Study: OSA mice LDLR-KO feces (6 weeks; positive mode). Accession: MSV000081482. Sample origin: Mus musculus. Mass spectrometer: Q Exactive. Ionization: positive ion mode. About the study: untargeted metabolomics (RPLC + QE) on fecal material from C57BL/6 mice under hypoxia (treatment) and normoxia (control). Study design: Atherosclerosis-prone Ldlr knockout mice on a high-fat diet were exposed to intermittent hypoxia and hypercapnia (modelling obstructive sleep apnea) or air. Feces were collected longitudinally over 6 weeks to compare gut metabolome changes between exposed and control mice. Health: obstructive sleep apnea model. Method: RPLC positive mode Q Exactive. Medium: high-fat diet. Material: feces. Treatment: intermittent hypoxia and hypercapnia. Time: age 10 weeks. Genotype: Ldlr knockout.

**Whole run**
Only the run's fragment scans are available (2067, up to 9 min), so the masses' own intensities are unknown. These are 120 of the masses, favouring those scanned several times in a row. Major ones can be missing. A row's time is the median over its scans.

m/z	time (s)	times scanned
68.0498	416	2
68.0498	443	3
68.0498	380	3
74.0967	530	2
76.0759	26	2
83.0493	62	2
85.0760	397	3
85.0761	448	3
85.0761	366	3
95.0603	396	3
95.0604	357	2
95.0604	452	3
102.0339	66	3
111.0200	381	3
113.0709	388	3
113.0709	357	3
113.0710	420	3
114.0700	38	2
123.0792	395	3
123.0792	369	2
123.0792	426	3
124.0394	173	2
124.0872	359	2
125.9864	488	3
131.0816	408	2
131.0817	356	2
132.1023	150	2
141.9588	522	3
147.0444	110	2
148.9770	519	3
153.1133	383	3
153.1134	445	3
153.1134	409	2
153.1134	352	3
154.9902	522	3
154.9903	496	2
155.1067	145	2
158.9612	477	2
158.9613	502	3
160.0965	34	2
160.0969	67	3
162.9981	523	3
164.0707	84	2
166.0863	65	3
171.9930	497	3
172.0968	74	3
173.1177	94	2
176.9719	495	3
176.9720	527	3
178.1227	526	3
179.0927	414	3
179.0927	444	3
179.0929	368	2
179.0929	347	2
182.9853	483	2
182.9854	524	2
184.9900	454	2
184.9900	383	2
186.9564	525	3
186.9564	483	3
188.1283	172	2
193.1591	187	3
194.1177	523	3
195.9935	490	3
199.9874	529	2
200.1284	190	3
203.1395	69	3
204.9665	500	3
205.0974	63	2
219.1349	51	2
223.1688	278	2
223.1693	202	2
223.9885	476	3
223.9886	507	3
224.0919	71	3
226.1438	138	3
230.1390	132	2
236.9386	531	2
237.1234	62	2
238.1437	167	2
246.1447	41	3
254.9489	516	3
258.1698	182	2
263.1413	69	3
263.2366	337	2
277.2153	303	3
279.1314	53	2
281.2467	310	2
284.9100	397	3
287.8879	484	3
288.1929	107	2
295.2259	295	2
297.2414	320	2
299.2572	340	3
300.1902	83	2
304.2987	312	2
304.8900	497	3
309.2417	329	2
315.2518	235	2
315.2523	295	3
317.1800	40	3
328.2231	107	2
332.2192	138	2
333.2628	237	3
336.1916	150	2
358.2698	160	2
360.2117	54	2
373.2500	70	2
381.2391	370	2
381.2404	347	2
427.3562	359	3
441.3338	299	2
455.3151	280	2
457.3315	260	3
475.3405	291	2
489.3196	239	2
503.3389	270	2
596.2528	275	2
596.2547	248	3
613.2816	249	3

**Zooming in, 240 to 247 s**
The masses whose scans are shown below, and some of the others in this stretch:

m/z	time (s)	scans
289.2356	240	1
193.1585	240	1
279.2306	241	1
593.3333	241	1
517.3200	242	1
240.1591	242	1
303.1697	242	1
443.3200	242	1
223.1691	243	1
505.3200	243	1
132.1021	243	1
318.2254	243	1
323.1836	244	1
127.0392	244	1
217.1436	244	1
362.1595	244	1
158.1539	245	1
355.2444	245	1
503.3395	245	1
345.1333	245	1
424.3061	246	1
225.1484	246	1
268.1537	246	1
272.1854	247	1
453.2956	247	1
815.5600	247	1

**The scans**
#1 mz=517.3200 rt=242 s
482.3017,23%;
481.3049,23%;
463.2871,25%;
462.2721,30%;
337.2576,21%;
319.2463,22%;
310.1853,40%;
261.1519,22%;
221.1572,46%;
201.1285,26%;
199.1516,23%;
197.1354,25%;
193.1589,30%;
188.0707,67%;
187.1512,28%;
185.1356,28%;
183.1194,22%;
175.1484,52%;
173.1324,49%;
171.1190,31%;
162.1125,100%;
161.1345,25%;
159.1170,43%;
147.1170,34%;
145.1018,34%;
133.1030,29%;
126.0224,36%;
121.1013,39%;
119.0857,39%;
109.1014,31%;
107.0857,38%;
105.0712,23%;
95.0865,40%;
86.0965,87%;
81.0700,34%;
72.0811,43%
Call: Losses from the precursor: 3 H2O to 463.2871, C6H12O6 to 337.2576. By mass alone: 173.1324 C13H17+, 159.1170 C12H15+, 147.1170 C11H15+, 145.1018 C11H13+, 119.0857 C9H11+, 109.1014 C8H13+, 107.0857 C8H11+, 105.0712 C8H9+, 95.0865 C7H11+, 86.0965 C5H12N+, 81.0700 C6H9+, 72.0811 C4H10N+. Commonly read as 86.0965 (leucine or isoleucine immonium), though other structures fit. No confident formula. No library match.

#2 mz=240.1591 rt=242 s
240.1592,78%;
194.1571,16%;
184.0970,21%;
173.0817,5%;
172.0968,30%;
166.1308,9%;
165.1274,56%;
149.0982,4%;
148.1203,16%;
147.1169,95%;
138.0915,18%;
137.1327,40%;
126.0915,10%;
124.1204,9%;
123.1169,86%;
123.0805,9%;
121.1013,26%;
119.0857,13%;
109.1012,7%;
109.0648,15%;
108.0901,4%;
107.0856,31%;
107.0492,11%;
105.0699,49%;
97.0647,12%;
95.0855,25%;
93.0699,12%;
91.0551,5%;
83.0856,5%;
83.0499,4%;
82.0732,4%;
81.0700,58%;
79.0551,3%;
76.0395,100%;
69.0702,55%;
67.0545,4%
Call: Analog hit: 3-hydroxydecanoyl glycine | CCCCCCCC(O)CC(=O)NCC(=O)O | [M+H-H2O]+ | delta +12.0000 | +C. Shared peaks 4, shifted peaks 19. Ion formula C13H22NO3+. The link is tentative.
Peak formulas, by exact mass:
- m/z 240.1592 C13H22NO3+ (precursor)
- m/z 165.1274 C11H17O+ (C2H5NO2 lost)
- m/z 147.1169 C11H15+ (C2H7NO3 lost)
- m/z 137.1327 C10H17+
- m/z 123.1169 C9H15+
- m/z 123.0805 C8H11O+
- m/z 119.0857 C9H11+
- m/z 109.1012 C8H13+
- m/z 109.0648 C7H9O+
- m/z 107.0856 C8H11+
- m/z 105.0699 C8H9+
- m/z 97.0647 C6H9O+
- m/z 95.0855 C7H11+
- m/z 93.0699 C7H9+
- m/z 91.0551 C7H7+
- m/z 83.0856 C6H11+
- m/z 83.0499 C5H7O+
- m/z 81.0700 C6H9+
- m/z 79.0551 C6H7+
- m/z 76.0395 C2H6NO2+
- m/z 69.0702 C5H9+
- m/z 67.0545 C5H7+

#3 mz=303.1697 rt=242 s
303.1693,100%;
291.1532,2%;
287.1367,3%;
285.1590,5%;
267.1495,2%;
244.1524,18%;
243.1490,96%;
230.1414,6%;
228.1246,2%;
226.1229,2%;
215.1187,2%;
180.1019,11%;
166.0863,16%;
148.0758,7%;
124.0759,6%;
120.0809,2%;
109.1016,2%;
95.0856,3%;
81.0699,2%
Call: Composition C17H23N2O3+; not identified further.
Peak formulas, by exact mass:
- m/z 303.1693 C17H23N2O3+ (precursor)
- m/z 285.1590 C17H21N2O2+ (H2O lost)
- m/z 243.1490 C15H19N2O+ (C2H4O2 lost)
- m/z 180.1019 C10H14NO2+
- m/z 166.0863 C9H12NO2+
- m/z 148.0758 C9H10NO+
- m/z 124.0759 C7H10NO+

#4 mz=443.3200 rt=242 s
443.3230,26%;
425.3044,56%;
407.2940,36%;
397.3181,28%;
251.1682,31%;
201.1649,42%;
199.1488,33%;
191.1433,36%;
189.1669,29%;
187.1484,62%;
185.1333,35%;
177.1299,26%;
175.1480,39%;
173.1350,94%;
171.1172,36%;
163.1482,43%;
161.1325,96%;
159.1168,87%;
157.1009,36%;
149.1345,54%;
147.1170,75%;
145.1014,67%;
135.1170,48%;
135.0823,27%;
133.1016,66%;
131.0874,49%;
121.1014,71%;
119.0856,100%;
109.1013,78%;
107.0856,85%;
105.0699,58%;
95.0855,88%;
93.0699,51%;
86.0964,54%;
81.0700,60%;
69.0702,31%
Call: Ion formula probably C22H43N4O5+. This spectrum alone may not be enough to confirm it.
Peak formulas, by exact mass:
- m/z 443.3230 C22H43N4O5+ (precursor)
- m/z 397.3181 C21H41N4O3+ (CH2O2 lost)
- m/z 201.1649 C15H21+
- m/z 199.1488 C15H19+
- m/z 191.1433 C13H19O+
- m/z 187.1484 C14H19+
- m/z 185.1333 C14H17+
- m/z 175.1480 C13H19+
- m/z 171.1172 C13H15+
- m/z 163.1482 C12H19+
- m/z 161.1325 C12H17+
- m/z 159.1168 C12H15+
- m/z 157.1009 C12H13+
- m/z 147.1170 C11H15+
- m/z 145.1014 C11H13+
- m/z 135.1170 C10H15+
- m/z 133.1016 C10H13+
- m/z 119.0856 C9H11+
- m/z 109.1013 C8H13+
- m/z 107.0856 C8H11+
- m/z 105.0699 C8H9+
- m/z 95.0855 C7H11+
- m/z 93.0699 C7H9+
- m/z 86.0964 C5H12N+
- m/z 81.0700 C6H9+
- m/z 69.0702 C5H9+

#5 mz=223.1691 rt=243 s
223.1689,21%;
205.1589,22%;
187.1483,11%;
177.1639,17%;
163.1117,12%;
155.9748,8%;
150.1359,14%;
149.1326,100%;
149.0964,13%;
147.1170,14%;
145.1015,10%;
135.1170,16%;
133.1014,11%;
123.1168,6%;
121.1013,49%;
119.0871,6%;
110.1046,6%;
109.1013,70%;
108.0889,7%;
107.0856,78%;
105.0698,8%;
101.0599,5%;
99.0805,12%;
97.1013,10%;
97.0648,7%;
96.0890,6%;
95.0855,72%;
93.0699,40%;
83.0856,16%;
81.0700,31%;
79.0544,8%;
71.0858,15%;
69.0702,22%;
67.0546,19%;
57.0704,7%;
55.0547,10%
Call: Composition C14H23O2+; not identified further.
Peak formulas, by exact mass:
- m/z 223.1689 C14H23O2+ (precursor)
- m/z 205.1589 C14H21O+ (H2O lost)
- m/z 187.1483 C14H19+ (2 H2O lost)
- m/z 177.1639 C13H21+ (CH2O2 lost)
- m/z 163.1117 C11H15O+ (C3H8O lost)
- m/z 149.1326 C11H17+ (C3H6O2 lost)
- m/z 149.0964 C10H13O+ (C4H10O lost)
- m/z 147.1170 C11H15+ (C3H8O2 lost)
- m/z 145.1015 C11H13+
- m/z 135.1170 C10H15+ (C4H8O2 lost)
- m/z 133.1014 C10H13+ (C4H10O2 lost)
- m/z 123.1168 C9H15+
- m/z 109.1013 C8H13+
- m/z 107.0856 C8H11+
- m/z 105.0698 C8H9+
- m/z 101.0599 C5H9O2+
- m/z 99.0805 C6H11O+
- m/z 97.1013 C7H13+
- m/z 97.0648 C6H9O+
- m/z 95.0855 C7H11+
- m/z 93.0699 C7H9+
- m/z 83.0856 C6H11+
- m/z 81.0700 C6H9+
- m/z 79.0544 C6H7+
- m/z 71.0858 C5H11+
- m/z 69.0702 C5H9+
- m/z 67.0546 C5H7+
- m/z 57.0704 C4H9+
- m/z 55.0547 C4H7+

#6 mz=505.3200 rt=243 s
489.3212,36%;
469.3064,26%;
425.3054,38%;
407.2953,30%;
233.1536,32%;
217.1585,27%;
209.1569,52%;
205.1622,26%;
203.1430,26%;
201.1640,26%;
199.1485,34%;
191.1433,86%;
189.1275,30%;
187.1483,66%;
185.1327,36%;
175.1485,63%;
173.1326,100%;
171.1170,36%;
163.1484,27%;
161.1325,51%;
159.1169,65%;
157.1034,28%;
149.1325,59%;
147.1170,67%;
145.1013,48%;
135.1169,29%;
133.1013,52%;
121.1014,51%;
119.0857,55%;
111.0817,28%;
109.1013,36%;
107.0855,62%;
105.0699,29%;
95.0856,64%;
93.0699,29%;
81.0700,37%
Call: Likely formula C29H44O7 ([M+H]+, ion C29H45O7+).
Peak formulas, by exact mass:
- m/z 425.3054 C28H41O3+ (CH4O4 lost)
- m/z 407.2953 C28H39O2+
- m/z 233.1536 C15H21O2+
- m/z 217.1585 C15H21O+
- m/z 203.1430 C14H19O+
- m/z 201.1640 C15H21+
- m/z 199.1485 C15H19+
- m/z 191.1433 C13H19O+
- m/z 189.1275 C13H17O+
- m/z 187.1483 C14H19+
- m/z 185.1327 C14H17+
- m/z 175.1485 C13H19+
- m/z 173.1326 C13H17+
- m/z 171.1170 C13H15+
- m/z 163.1484 C12H19+
- m/z 161.1325 C12H17+
- m/z 159.1169 C12H15+
- m/z 149.1325 C11H17+
- m/z 147.1170 C11H15+
- m/z 145.1013 C11H13+
- m/z 135.1169 C10H15+
- m/z 133.1013 C10H13+
- m/z 119.0857 C9H11+
- m/z 111.0817 C7H11O+
- m/z 109.1013 C8H13+
- m/z 107.0855 C8H11+
- m/z 105.0699 C8H9+
- m/z 95.0856 C7H11+
- m/z 93.0699 C7H9+
- m/z 81.0700 C6H9+

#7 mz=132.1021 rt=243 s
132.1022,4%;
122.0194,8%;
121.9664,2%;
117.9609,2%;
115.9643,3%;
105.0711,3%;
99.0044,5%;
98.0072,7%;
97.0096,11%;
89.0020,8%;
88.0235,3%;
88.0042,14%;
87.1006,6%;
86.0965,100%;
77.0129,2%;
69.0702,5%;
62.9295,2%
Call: Likely formula C6H13NO2 ([M+H]+, ion C6H14NO2+). Class: Carboxylic acids and derivatives.
Peak formulas, by exact mass:
- m/z 132.1022 C6H14NO2+ (precursor)
- m/z 86.0965 C5H12N+ (CH2O2 lost)
- m/z 69.0702 C5H9+ (CH5NO2 lost)
Possible structures for C6H13NO2 [M+H]+ (probability):
- 0.07 Leucine, CC(C)CC(N)C(=O)O
- 0.06 Isoleucine, CCC(C)C(N)C(=O)O
- 0.04 Norleucine, CCCCC(N)C(=O)O
- 0.83 none of these

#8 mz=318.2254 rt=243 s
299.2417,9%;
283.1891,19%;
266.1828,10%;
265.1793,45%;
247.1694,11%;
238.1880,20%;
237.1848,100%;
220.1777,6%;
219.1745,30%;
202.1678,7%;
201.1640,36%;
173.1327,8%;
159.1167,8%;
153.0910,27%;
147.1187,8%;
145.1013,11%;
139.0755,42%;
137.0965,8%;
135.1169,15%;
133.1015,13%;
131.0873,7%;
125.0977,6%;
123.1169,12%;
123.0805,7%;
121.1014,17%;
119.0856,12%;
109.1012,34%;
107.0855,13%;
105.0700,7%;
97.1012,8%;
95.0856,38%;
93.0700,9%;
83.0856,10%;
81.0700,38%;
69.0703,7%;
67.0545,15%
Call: Likely formula C16H28O5 ([M+NH4]+, ion C16H32NO5+).
Peak formulas, by exact mass:
- m/z 283.1891 C16H27O4+ (H2O + NH3 lost)
- m/z 265.1793 C16H25O3+ (2 H2O + NH3 lost)
- m/z 247.1694 C16H23O2+
- m/z 237.1848 C15H25O2+
- m/z 219.1745 C15H23O+
- m/z 201.1640 C15H21+
- m/z 173.1327 C13H17+
- m/z 159.1167 C12H15+
- m/z 153.0910 C9H13O2+
- m/z 145.1013 C11H13+
- m/z 139.0755 C8H11O2+
- m/z 137.0965 C9H13O+
- m/z 135.1169 C10H15+
- m/z 133.1015 C10H13+
- m/z 123.1169 C9H15+
- m/z 123.0805 C8H11O+
- m/z 119.0856 C9H11+
- m/z 109.1012 C8H13+
- m/z 107.0855 C8H11+
- m/z 105.0700 C8H9+
- m/z 97.1012 C7H13+
- m/z 95.0856 C7H11+
- m/z 93.0700 C7H9+
- m/z 83.0856 C6H11+
- m/z 81.0700 C6H9+
- m/z 69.0703 C5H9+
- m/z 67.0545 C5H7+

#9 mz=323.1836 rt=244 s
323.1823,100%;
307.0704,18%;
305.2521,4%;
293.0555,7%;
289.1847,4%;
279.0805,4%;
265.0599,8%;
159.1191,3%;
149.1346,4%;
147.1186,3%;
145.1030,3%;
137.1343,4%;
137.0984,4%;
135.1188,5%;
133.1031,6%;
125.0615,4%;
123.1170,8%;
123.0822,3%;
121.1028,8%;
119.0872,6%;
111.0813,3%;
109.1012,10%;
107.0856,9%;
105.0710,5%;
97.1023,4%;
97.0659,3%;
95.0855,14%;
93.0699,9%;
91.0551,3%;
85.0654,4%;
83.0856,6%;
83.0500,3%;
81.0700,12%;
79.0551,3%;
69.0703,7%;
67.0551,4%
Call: Likely formula C16H28O5 ([M+Na]+, ion C16H28NaO5+). This ion alone may not settle the call.
Peak formulas, by exact mass:
- m/z 323.1823 C16H28NaO5+ (precursor)
- m/z 123.1170 C9H15+
- m/z 111.0813 C7H11O+
- m/z 109.1012 C8H13+
- m/z 107.0856 C8H11+
- m/z 105.0710 C8H9+
- m/z 97.1023 C7H13+
- m/z 97.0659 C6H9O+
- m/z 95.0855 C7H11+
- m/z 93.0699 C7H9+
- m/z 91.0551 C7H7+
- m/z 85.0654 C5H9O+
- m/z 83.0856 C6H11+
- m/z 83.0500 C5H7O+
- m/z 81.0700 C6H9+
- m/z 79.0551 C6H7+
- m/z 69.0703 C5H9+
- m/z 67.0551 C5H7+

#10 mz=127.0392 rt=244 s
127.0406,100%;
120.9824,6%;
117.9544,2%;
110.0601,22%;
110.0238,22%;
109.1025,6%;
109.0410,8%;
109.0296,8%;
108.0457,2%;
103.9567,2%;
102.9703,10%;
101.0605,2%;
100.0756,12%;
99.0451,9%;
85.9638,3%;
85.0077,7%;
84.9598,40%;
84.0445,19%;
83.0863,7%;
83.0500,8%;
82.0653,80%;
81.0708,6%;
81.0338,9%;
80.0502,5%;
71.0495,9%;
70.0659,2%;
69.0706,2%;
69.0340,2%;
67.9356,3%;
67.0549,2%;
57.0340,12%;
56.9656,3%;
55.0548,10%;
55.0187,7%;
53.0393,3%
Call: Losses from the precursor: CO to 99.0451, CH2O2 to 81.0338. By mass alone: 109.0296 C6H5O2+, 99.0451 C5H7O2+, 83.0500 C5H7O+, 57.0340 C3H5O+, 55.0548 C4H7+, 55.0187 C3H3O+. No confident formula. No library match.

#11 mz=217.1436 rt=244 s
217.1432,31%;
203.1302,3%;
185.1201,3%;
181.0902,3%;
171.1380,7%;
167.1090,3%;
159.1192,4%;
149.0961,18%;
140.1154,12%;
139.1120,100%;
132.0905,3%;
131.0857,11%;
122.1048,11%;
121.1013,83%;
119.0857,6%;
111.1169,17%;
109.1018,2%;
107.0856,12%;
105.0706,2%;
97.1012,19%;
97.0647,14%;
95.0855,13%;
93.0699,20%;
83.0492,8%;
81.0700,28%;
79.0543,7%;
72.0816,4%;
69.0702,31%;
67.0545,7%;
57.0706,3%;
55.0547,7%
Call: C11H20O4, seen as [M+H]+. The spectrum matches 10-Methoxy-10-oxodecanoic acid, COC(=O)CCCCCCCCC(=O)O (MSI level 2). Lipid shorthand: FA 10:1;O2 methyl ester. Belongs to Hydroxy acids and derivatives.
Peak formulas, by exact mass:
- m/z 217.1432 C11H21O4+ (precursor)
- m/z 171.1380 C10H19O2+ (CH2O2 lost)
- m/z 149.0961 C10H13O+
- m/z 139.1120 C9H15O+ (C2H6O3 lost)
- m/z 131.0857 C10H11+
- m/z 119.0857 C9H11+
- m/z 111.1169 C8H15+
- m/z 107.0856 C8H11+
- m/z 105.0706 C8H9+
- m/z 97.1012 C7H13+
- m/z 97.0647 C6H9O+
- m/z 95.0855 C7H11+
- m/z 93.0699 C7H9+
- m/z 83.0492 C5H7O+
- m/z 81.0700 C6H9+
- m/z 79.0543 C6H7+
- m/z 69.0702 C5H9+
- m/z 67.0545 C5H7+
- m/z 57.0706 C4H9+
- m/z 55.0547 C4H7+

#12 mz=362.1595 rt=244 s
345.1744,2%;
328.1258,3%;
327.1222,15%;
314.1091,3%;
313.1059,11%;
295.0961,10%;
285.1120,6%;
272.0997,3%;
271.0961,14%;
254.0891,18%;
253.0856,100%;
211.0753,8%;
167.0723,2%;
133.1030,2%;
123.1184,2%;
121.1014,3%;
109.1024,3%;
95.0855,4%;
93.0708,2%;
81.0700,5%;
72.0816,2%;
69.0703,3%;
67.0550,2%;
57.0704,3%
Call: Likely formula C19H20O6 ([M+NH4]+, ion C19H24NO6+).
Peak formulas, by exact mass:
- m/z 327.1222 C19H19O5+ (H2O + NH3 lost)
- m/z 313.1059 C18H17O5+
- m/z 295.0961 C18H15O4+
- m/z 285.1120 C17H17O4+ (C2H7NO2 lost)
- m/z 271.0961 C16H15O4+ (C3H9NO2 lost)
- m/z 253.0856 C16H13O3+
- m/z 211.0753 C14H11O2+
- m/z 95.0855 C7H11+
- m/z 81.0700 C6H9+
Possible structures for C19H20O6 [M+NH4]+ (probability):
- 0.07 COC(=O)CCc1ccc(O)c(-c2cc(CCC(=O)O)ccc2O)c1 (in silico)
- 0.03 COC(=O)CCc1ccc(Oc2cc(CCC(=O)O)ccc2O)cc1 (in silico)
- 0.90 none of these

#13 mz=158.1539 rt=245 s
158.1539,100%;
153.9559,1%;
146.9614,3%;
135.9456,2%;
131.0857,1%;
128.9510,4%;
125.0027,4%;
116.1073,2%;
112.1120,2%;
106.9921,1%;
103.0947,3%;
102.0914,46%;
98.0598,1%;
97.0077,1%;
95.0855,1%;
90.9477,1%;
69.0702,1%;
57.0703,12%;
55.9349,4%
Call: Likely formula C9H19NO ([M+H]+, ion C9H20NO+).
Peak formulas, by exact mass:
- m/z 158.1539 C9H20NO+ (precursor)
- m/z 102.0914 C5H12NO+ (C4H8 lost)
- m/z 57.0703 C4H9+
Possible structures for C9H19NO [M+H]+ (probability):
- 0.06 3-methyl-N-(2-methylpropyl)butanamide, CC(C)CNC(=O)CC(C)C
- 0.06 N-(2-methylpropyl)pentanamide, CCCCC(=O)NCC(C)C
- 0.05 N,N-dibutylformamide, CCCCN(C=O)CCCC
- 0.83 none of these

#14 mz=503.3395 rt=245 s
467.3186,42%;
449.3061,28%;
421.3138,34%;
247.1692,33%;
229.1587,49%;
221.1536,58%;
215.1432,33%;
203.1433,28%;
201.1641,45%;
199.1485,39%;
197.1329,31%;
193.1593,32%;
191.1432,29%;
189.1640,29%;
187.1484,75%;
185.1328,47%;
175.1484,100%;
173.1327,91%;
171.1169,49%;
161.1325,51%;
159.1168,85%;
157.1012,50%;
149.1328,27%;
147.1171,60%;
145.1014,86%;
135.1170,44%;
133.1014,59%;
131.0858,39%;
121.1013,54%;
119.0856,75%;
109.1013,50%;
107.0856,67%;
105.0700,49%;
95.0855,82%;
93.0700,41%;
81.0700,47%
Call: [M+H]+ of C30H46O6. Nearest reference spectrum ilexgeninA, CC1CCC2(C(=O)O)CCC3(C)C(=CCC4C5(C)CCC(O)C(C)(C(=O)O)C5CCC43C)C2C1(C)O; the fit is partial, so an isomer is as likely. Compound class: Lipids and lipid-like molecules > Prenol lipids.
Peak formulas, by exact mass:
- m/z 467.3186 C30H43O4+ (2 H2O lost)
- m/z 421.3138 C29H41O2+
- m/z 247.1692 C16H23O2+
- m/z 221.1536 C14H21O2+
- m/z 201.1641 C15H21+
- m/z 199.1485 C15H19+
- m/z 193.1593 C13H21O+
- m/z 189.1640 C14H21+
- m/z 187.1484 C14H19+
- m/z 185.1328 C14H17+
- m/z 175.1484 C13H19+
- m/z 173.1327 C13H17+
- m/z 171.1169 C13H15+
- m/z 161.1325 C12H17+
- m/z 159.1168 C12H15+
- m/z 157.1012 C12H13+
- m/z 149.1328 C11H17+
- m/z 147.1171 C11H15+
- m/z 145.1014 C11H13+
- m/z 135.1170 C10H15+
- m/z 133.1014 C10H13+
- m/z 131.0858 C10H11+
- m/z 119.0856 C9H11+
- m/z 109.1013 C8H13+
- m/z 107.0856 C8H11+
- m/z 105.0700 C8H9+
- m/z 95.0855 C7H11+
- m/z 93.0700 C7H9+
- m/z 81.0700 C6H9+

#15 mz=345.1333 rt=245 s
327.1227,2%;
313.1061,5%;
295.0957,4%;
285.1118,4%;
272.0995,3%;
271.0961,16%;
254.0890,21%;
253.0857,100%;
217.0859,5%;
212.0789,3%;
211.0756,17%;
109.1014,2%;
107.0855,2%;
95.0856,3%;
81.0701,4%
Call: Elutes with scan 12, and together they fit one molecule, C19H20O6, as [M+NH4]+ there and [M+H]+ here. The ion is then C19H21O6+.
Peak formulas, by exact mass:
- m/z 313.1061 C18H17O5+ (CH4O lost)
- m/z 295.0957 C18H15O4+
- m/z 285.1118 C17H17O4+ (C2H4O2 lost)
- m/z 271.0961 C16H15O4+ (C3H6O2 lost)
- m/z 253.0857 C16H13O3+ (C3H8O3 lost)
- m/z 217.0859 C13H13O3+
- m/z 211.0756 C14H11O2+

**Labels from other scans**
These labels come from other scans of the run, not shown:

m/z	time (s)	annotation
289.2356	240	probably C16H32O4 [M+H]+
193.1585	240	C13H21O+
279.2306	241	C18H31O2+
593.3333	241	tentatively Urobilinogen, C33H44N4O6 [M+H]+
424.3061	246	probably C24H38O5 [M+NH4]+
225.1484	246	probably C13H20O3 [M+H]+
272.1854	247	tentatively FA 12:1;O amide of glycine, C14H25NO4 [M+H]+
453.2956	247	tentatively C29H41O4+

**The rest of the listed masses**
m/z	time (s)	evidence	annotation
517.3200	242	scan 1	not assigned
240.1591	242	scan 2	C13H22NO3+
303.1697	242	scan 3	C17H23N2O3+
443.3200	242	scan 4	tentatively C22H43N4O5+
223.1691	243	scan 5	C14H23O2+, in a PEG-type series, so probably a contaminant
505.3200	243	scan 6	probably C29H44O7 [M+H]+
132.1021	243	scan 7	probably C6H13NO2 [M+H]+
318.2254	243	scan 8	probably C16H28O5 [M+NH4]+
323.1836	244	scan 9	probably C16H28O5 [M+Na]+
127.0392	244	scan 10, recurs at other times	not assigned (perhaps background, or a peak's tail)
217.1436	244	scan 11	putatively 10-Methoxy-10-oxodecanoic acid, C11H20O4 [M+H]+, usually a lab contaminant
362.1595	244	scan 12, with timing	probably [M+NH4]+ of the molecule that gives 345.1333 (C19H20O6)
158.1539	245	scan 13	probably C9H19NO [M+H]+
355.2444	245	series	probably a PEG-type polymer or detergent, in a series with steps of C2H4O
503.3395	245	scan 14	tentatively ilexgeninA or an isomer, C30H46O6 [M+H]+
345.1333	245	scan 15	probably C19H20O6 [M+H]+
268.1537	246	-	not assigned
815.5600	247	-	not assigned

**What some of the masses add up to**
- At 245 s, 2 masses probably come from one molecule, C19H20O6: 345.1333 [M+H]+ and 362.1595 [M+NH4]+.